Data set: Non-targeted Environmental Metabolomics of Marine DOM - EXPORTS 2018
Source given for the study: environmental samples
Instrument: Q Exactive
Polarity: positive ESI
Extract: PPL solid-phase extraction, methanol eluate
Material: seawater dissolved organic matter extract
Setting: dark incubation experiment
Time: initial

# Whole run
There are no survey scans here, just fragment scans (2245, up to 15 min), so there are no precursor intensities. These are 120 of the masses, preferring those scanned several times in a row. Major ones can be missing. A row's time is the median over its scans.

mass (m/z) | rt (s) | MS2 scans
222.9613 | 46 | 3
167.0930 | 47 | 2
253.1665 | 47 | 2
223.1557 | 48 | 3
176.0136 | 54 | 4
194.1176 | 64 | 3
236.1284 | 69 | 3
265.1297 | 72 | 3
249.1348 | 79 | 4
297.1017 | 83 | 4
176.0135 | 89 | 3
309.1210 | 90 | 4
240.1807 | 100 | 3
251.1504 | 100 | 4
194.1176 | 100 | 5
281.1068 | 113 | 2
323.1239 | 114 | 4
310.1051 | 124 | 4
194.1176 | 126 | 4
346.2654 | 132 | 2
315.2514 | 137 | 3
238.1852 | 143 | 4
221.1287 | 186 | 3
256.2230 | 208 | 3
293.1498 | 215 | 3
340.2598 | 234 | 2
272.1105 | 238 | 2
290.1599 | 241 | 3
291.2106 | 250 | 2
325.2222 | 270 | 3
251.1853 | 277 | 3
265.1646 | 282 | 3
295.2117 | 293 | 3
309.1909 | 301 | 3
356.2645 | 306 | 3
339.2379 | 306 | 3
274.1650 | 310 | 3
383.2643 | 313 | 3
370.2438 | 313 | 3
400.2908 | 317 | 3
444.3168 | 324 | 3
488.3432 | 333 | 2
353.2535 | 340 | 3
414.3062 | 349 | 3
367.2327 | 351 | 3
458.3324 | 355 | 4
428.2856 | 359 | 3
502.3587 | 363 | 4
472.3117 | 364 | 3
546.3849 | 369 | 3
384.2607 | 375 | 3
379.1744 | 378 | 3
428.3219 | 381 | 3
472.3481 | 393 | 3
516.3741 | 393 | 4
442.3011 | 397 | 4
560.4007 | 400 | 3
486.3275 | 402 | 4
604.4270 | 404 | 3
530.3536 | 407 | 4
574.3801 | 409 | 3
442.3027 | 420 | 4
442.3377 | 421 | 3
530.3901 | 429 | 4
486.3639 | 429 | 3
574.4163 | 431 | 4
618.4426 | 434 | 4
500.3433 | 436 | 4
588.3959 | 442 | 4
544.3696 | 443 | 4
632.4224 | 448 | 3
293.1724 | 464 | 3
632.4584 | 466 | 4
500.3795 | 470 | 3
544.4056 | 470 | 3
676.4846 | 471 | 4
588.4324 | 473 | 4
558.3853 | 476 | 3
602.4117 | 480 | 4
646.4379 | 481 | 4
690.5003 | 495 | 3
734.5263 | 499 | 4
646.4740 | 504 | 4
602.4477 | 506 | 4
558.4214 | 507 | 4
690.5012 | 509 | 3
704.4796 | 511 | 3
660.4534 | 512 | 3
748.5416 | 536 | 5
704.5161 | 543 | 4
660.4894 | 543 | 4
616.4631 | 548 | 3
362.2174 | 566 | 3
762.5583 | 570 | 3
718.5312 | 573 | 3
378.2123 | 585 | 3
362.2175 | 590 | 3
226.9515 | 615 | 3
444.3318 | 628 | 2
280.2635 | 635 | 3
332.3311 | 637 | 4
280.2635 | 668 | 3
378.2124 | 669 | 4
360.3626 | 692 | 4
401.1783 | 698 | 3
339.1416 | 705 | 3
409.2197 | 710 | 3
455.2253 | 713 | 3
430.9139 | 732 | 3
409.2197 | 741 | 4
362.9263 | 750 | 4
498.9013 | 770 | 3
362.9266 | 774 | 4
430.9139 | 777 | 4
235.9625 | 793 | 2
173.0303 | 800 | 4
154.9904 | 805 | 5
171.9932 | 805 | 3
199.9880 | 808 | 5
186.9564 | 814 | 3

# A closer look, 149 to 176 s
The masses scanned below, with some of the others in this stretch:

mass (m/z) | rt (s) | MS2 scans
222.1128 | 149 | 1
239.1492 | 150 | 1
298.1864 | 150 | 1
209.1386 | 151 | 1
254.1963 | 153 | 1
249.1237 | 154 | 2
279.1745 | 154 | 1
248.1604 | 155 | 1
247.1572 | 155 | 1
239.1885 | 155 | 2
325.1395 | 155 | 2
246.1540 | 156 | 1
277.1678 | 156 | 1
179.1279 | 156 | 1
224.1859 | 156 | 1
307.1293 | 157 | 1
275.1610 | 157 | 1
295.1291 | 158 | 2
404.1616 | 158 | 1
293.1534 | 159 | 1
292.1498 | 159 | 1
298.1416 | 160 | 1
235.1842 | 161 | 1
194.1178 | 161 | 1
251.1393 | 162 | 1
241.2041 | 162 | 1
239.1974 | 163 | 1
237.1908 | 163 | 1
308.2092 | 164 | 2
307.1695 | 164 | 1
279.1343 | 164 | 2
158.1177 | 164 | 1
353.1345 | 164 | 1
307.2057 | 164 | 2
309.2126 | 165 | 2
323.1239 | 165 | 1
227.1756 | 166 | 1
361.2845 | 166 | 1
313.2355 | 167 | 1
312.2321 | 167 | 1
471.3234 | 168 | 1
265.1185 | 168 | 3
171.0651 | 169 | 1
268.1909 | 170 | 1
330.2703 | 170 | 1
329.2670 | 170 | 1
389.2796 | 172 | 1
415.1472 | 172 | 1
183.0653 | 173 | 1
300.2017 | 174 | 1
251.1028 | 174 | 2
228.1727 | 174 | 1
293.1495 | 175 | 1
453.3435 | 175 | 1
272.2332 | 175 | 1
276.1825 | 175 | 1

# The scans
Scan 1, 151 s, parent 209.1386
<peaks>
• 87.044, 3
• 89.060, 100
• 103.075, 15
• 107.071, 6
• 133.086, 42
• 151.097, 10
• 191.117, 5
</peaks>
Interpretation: Ion formula C9H21O5+; adduct and structure open. Likely class: Organooxygen compounds.
Fragment ions:
89.060 = C4H9O2+
103.075 = C5H11O2+
107.071 = C4H11O3+
133.086 = C6H13O3+ (C3H8O2 lost)
151.097 = C6H15O4+ (C3H6O lost)

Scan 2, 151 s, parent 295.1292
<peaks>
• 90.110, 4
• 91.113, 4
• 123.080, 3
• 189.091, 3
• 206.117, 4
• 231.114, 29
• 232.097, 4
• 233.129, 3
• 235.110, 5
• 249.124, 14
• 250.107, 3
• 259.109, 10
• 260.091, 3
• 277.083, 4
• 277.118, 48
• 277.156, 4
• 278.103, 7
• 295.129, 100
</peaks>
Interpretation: Ion formula C14H19N2O5+; adduct and structure open.
Fragment ions:
123.080 = C8H11O+
189.091 = C12H13O2+
206.117 = C12H16NO2+ (C2H3NO3 lost)
231.114 = C13H15N2O2+ (CH2O2 + H2O lost)
232.097 = C13H14NO3+ (CH5NO2 lost)
233.129 = C13H17N2O2+ (CH2O3 lost)
249.124 = C13H17N2O3+ (CH2O2 lost)
250.107 = C13H16NO4+ (CH3NO lost)
260.091 = C14H14NO4+ (H2O + NH3 lost)
277.118 = C14H17N2O4+ (H2O lost)
278.103 = C14H16NO5+ (NH3 lost)
295.129 = C14H19N2O5+ precursor

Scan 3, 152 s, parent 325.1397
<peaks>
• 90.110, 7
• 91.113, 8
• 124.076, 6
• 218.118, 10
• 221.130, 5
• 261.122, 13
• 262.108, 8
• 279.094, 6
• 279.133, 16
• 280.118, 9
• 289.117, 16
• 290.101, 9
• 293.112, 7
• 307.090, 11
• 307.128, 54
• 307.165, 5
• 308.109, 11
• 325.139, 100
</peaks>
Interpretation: Likely formula C15H20N2O6 ([M+H]+, ion C15H21N2O6+).
Fragment ions:
124.076 = C7H10NO+
218.118 = C13H16NO2+
221.130 = C12H17N2O2+
262.108 = C14H16NO4+ (CH5NO2 lost)
279.133 = C14H19N2O4+ (CH2O2 lost)
280.118 = C14H18NO5+ (CH3NO lost)
307.128 = C15H19N2O5+ (H2O lost)
325.139 = C15H21N2O6+ precursor

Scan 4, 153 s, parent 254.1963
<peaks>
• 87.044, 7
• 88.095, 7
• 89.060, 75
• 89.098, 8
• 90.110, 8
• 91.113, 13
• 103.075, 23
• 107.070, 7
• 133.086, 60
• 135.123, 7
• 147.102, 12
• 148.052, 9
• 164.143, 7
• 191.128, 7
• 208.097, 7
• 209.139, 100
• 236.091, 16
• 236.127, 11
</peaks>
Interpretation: Likely formula C11H24O5 ([M+NH4]+, ion C11H28NO5+).
Fragment ions:
87.044 = C4H7O2+
89.060 = C4H9O2+
103.075 = C5H11O2+
107.070 = C4H11O3+
133.086 = C6H13O3+
164.143 = C11H18N+
191.128 = C9H19O4+
209.139 = C9H21O5+ (C2H7N lost)

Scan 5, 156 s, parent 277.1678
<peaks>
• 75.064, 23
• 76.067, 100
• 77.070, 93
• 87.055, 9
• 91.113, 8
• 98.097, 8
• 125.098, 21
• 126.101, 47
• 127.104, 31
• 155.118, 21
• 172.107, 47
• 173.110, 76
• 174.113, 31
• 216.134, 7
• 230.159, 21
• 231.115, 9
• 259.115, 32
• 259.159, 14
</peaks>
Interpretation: Low-mass fragments fit 155.118 C8H15N2O+, 98.097 C6H12N+.

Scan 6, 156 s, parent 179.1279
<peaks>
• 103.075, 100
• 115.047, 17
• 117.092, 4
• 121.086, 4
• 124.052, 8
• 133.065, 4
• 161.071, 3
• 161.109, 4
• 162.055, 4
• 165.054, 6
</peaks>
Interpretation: Likely formula C8H18O4 ([M+H]+, ion C8H19O4+).
Fragment ions:
103.075 = C5H11O2+ (C3H8O2 lost)
117.092 = C6H13O2+ (C2H6O2 lost)
121.086 = C5H13O3+ (C3H6O lost)
Chance of each structure for C8H18O4 [M+H]+:
2-(2-(2-ethoxyethoxy)ethoxy)ethanol, COCCOCCOCCOC 0.13
3-[3-(2-hydroxyethoxy)propoxy]propan-1-ol, OCCCOCCCOCCO 0.04
none of these 0.83

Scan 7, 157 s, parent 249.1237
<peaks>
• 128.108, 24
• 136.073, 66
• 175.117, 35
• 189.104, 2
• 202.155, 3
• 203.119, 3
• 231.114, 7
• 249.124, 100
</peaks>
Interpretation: Tentative composition C13H17N2O3+. This scan alone may not settle the call.

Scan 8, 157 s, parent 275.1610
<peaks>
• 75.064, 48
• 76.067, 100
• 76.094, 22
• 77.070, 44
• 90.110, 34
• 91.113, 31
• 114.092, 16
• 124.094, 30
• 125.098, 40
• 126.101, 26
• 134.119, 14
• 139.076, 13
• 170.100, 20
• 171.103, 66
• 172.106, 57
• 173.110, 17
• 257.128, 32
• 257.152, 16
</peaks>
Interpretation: Tentative composition C12H23N2O5+. This scan alone may not settle the call.

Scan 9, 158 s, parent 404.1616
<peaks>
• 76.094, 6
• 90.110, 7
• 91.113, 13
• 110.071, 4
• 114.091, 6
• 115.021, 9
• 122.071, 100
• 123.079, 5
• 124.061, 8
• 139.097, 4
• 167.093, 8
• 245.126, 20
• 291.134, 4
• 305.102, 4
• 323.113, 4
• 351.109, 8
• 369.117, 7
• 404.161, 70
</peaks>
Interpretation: Low-mass fragments fit 167.093 C7H11N4O+, 122.071 C6H8N3+, 114.091 C6H12NO+.

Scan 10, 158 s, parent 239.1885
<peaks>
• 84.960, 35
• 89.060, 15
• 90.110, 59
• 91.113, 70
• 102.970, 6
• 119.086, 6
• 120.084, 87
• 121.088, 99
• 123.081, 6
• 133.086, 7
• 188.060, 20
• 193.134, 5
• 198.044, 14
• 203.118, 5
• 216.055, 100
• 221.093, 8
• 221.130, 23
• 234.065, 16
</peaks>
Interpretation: Unassigned.

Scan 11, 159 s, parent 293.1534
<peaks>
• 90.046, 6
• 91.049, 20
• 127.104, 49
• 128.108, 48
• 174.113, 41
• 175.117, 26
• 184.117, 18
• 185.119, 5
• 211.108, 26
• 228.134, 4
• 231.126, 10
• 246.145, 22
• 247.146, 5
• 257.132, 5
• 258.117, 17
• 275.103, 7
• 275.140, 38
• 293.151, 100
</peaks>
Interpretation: Precursor loses H2O + NH3 to 258.117.

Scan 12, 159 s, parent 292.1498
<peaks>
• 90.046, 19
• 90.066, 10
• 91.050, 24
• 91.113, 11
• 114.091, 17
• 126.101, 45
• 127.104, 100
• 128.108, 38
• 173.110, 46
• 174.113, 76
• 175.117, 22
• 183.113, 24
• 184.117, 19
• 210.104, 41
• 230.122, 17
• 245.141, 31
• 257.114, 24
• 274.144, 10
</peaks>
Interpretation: Low-mass fragments fit 114.091 C6H12NO+.

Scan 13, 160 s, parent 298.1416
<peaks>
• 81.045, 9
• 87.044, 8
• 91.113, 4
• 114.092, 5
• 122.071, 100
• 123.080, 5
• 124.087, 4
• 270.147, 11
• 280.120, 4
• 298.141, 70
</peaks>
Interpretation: Ion formula C16H21NNaO3+; adduct and structure open. Another ion of the same compound would help confirm this.

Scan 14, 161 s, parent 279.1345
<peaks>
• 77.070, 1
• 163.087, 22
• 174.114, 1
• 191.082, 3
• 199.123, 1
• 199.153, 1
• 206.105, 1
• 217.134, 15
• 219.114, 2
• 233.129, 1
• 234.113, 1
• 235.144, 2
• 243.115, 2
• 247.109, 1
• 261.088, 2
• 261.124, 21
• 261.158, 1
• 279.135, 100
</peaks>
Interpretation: Ion formula C14H19N2O4+; adduct and structure open.
Fragment ions:
163.087 = C9H11N2O+
191.082 = C10H11N2O2+ (C4H8O2 lost)
199.123 = C13H15N2+ (CH4O4 lost)
217.134 = C13H17N2O+ (CH2O3 lost)
233.129 = C13H17N2O2+ (CH2O2 lost)
234.113 = C13H16NO3+ (CH3NO lost)
235.144 = C13H19N2O2+ (CO2 lost)
247.109 = C13H15N2O3+ (CH4O lost)
261.124 = C14H17N2O3+ (H2O lost)
279.135 = C14H19N2O4+ precursor

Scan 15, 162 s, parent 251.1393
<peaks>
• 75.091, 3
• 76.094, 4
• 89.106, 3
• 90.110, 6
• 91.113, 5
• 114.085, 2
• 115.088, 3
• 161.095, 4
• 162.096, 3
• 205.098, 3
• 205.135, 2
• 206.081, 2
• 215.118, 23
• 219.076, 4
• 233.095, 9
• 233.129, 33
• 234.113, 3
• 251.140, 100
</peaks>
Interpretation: Ion formula C13H19N2O3+; adduct and structure open.
Fragment ions:
75.091 = C3H11N2+
89.106 = C4H13N2+
205.098 = C11H13N2O2+ (C2H6O lost)
206.081 = C11H12NO3+ (C2H7N lost)
215.118 = C13H15N2O+ (2 H2O lost)
233.129 = C13H17N2O2+ (H2O lost)
234.113 = C13H16NO3+ (NH3 lost)
251.140 = C13H19N2O3+ precursor

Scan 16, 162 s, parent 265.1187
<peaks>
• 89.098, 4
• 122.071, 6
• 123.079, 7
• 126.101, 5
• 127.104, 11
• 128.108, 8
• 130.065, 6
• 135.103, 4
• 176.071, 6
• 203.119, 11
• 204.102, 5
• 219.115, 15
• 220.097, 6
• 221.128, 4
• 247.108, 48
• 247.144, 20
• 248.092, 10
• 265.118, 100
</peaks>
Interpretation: Tentative composition C13H17N2O4+.
Fragment ions:
128.108 = C7H14NO+
130.065 = C9H8N+
176.071 = C10H10NO2+ (C3H7NO2 lost)
203.119 = C12H15N2O+ (CH2O3 lost)
204.102 = C12H14NO2+ (CH3NO2 lost)
220.097 = C12H14NO3+ (CH3NO lost)
221.128 = C12H17N2O2+ (CO2 lost)
247.108 = C13H15N2O3+ (H2O lost)
248.092 = C13H14NO4+ (NH3 lost)
265.118 = C13H17N2O4+ precursor
Chance of each structure for C13H16N2O4 [M+H]+:
COc1ccc(C2=NNC(=O)CC2CO)cc1OC 0.11
none of these 0.89

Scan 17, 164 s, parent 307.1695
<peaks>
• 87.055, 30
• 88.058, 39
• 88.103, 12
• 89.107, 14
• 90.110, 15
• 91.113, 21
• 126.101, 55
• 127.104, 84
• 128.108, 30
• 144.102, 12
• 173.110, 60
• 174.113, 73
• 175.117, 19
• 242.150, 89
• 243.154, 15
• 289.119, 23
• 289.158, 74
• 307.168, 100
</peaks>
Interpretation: Precursor loses H2O to 289.158.

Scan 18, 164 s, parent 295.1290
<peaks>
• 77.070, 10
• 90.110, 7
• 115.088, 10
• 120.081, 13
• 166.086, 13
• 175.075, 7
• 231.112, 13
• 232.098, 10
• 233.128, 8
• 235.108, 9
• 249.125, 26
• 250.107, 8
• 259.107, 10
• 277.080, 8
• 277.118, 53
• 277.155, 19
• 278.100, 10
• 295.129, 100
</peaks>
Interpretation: Likely formula C14H18N2O5 ([M+H]+, ion C14H19N2O5+).
Fragment ions:
77.070 = C2H9N2O+
120.081 = C8H10N+
166.086 = C9H12NO2+
175.075 = C11H11O2+
232.098 = C13H14NO3+ (CH5NO2 lost)
233.128 = C13H17N2O2+ (CH2O3 lost)
235.108 = C12H15N2O3+ (C2H4O2 lost)
250.107 = C13H16NO4+ (CH3NO lost)
277.118 = C14H17N2O4+ (H2O lost)
295.129 = C14H19N2O5+ precursor
Chance of each structure for C14H18N2O5 [M+H]+:
NC(=O)CCC(NC(Cc1ccccc1)C(=O)O)C(=O)O 0.44
Glutamylphenylalanine, NC(CCC(=O)NC(Cc1ccccc1)C(=O)O)C(=O)O 0.13
4-amino-4-[(1-carboxy-2-phenylethyl)carbamoyl]butanoic acid, NC(CCC(=O)O)C(=O)NC(Cc1ccccc1)C(=O)O 0.03
none of these 0.40

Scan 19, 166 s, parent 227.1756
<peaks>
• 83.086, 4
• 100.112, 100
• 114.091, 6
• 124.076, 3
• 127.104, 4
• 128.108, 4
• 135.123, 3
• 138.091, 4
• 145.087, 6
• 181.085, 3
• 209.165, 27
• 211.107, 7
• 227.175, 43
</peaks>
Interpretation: Ion formula C12H23N2O2+; adduct and structure open.
Fragment ions:
100.112 = C6H14N+
114.091 = C6H12NO+
209.165 = C12H21N2O+ (H2O lost)
227.175 = C12H23N2O2+ precursor
Chance of each structure for C12H22N2O2 [M+H]+:
1,8-diazacyclotetradecane-2,7-dione, O=C1CCCCC(=O)NCCCCCCN1 0.14
none of these 0.86

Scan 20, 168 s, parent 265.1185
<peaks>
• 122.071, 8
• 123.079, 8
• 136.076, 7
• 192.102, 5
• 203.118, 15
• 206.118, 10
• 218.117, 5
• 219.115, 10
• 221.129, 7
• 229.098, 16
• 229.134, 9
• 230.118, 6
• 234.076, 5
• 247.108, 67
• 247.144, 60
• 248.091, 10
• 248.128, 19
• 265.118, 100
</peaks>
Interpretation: Tentative composition C13H17N2O4+.
Fragment ions:
136.076 = C8H10NO+
192.102 = C11H14NO2+ (C2H3NO2 lost)
203.118 = C12H15N2O+ (CH2O3 lost)
206.118 = C12H16NO2+ (CHNO2 lost)
221.129 = C12H17N2O2+ (CO2 lost)
229.098 = C13H13N2O2+ (2 H2O lost)
234.076 = C12H12NO4+ (CH5N lost)
247.108 = C13H15N2O3+ (H2O lost)
248.091 = C13H14NO4+ (NH3 lost)
265.118 = C13H17N2O4+ precursor

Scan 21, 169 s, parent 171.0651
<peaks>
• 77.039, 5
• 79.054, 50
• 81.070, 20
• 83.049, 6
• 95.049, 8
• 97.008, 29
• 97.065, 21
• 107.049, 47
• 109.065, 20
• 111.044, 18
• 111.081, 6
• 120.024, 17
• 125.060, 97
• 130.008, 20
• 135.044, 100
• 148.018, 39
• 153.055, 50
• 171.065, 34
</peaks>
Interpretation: Ion formula C8H11O4+; adduct and structure open.
Fragment ions:
77.039 = C6H5+ (C2H6O4 lost)
79.054 = C6H7+ (C2H4O4 lost)
81.070 = C6H9+ (C2H2O4 lost)
83.049 = C5H7O+ (C3H4O3 lost)
95.049 = C6H7O+ (C2H4O3 lost)
97.065 = C6H9O+ (C2H2O3 lost)
107.049 = C7H7O+ (CH2O2 + H2O lost)
109.065 = C7H9O+ (CH2O3 lost)
111.044 = C6H7O2+ (C2H4O2 lost)
125.060 = C7H9O2+ (CH2O2 lost)
135.044 = C8H7O2+ (2 H2O lost)
153.055 = C8H9O3+ (H2O lost)
171.065 = C8H11O4+ precursor

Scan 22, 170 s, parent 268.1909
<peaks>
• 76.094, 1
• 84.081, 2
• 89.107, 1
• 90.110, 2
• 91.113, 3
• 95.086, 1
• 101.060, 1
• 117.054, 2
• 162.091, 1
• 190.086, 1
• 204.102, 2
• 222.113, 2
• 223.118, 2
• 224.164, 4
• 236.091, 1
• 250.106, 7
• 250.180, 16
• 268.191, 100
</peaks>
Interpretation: Ion formula C15H26NO3+; adduct and structure open.
Fragment ions:
84.081 = C5H10N+
95.086 = C7H11+
101.060 = C5H9O2+
117.054 = C5H9O3+
224.164 = C13H22NO2+ (C2H4O lost)
250.180 = C15H24NO2+ (H2O lost)
268.191 = C15H26NO3+ precursor

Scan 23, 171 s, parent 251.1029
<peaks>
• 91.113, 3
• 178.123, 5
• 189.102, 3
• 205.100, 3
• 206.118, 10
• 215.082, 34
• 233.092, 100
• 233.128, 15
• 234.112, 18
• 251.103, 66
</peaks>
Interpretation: Ion formula C12H15N2O4+; adduct and structure open.
Fragment ions:
215.082 = C12H11N2O2+ (2 H2O lost)
233.092 = C12H13N2O3+ (H2O lost)
251.103 = C12H15N2O4+ precursor

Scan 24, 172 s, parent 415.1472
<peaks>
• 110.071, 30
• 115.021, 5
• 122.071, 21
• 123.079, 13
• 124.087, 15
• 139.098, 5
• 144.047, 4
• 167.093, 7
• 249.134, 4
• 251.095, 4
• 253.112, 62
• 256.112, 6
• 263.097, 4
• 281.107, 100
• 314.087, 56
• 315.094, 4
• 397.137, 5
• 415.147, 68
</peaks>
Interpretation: Low-mass fragments fit 167.093 C7H11N4O+, 139.098 C6H11N4+, 124.087 C6H10N3+, 122.071 C6H8N3+, 110.071 C5H8N3+. Formula candidates: C17H27N4O4S2+, score 0.34.

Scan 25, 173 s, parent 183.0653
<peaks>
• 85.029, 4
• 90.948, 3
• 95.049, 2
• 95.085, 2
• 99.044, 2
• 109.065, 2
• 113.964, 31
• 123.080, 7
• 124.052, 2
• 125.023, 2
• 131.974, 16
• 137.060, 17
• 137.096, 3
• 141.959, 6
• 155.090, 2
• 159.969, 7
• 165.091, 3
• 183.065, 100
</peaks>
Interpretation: Ion formula C9H11O4+; adduct and structure open.

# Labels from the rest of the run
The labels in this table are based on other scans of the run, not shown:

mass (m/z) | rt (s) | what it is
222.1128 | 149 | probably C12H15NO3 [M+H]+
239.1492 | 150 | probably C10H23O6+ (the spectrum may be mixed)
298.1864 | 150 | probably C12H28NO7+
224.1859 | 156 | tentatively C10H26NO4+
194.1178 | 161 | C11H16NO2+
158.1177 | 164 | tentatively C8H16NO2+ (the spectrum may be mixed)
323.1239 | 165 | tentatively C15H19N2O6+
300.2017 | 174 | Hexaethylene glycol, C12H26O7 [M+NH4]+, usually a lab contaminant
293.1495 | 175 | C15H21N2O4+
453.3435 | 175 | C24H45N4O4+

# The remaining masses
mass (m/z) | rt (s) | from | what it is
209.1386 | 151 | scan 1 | C9H21O5+
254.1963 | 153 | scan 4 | probably C11H24O5 [M+NH4]+
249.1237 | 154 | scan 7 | tentatively C13H17N2O3+
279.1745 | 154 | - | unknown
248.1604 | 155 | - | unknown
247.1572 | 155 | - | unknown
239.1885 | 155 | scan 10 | unknown
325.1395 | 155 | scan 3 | probably C15H20N2O6 [M+H]+
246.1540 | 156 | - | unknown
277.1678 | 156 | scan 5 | unknown
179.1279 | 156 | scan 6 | probably C8H18O4 [M+H]+
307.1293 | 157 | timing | probably [M+H-H2O]+ of the molecule that gives 325.1395 (C15H20N2O6)
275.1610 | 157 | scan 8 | tentatively C12H23N2O5+
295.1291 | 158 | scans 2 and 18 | probably C14H18N2O5 [M+H]+
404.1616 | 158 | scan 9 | unknown
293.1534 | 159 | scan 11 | unknown
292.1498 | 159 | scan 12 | unknown
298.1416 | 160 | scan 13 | probably C16H21NNaO3+
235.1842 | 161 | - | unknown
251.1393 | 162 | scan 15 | C13H19N2O3+
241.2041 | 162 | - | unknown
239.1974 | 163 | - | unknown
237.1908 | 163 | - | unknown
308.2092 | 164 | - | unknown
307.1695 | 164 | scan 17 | unknown
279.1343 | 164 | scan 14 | C14H19N2O4+
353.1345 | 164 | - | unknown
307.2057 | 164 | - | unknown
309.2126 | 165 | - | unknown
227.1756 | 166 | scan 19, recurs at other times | C12H23N2O2+ (perhaps background, or a peak's tail)
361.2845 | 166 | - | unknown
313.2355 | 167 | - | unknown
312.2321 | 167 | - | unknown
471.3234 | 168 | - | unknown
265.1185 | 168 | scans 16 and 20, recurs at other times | tentatively C13H17N2O4+ (perhaps background, or a peak's tail)
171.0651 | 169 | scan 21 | C8H11O4+
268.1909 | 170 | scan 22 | C15H26NO3+
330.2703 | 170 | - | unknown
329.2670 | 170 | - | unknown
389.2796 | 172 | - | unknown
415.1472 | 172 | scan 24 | unknown
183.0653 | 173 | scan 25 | probably C9H11O4+
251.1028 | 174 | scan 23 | C12H15N2O4+
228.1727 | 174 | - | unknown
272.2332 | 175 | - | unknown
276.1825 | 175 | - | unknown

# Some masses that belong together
- At 155 s, 2 masses probably come from one molecule, C15H20N2O6: 325.1395 [M+H]+ and 307.1293 [M+H-H2O]+.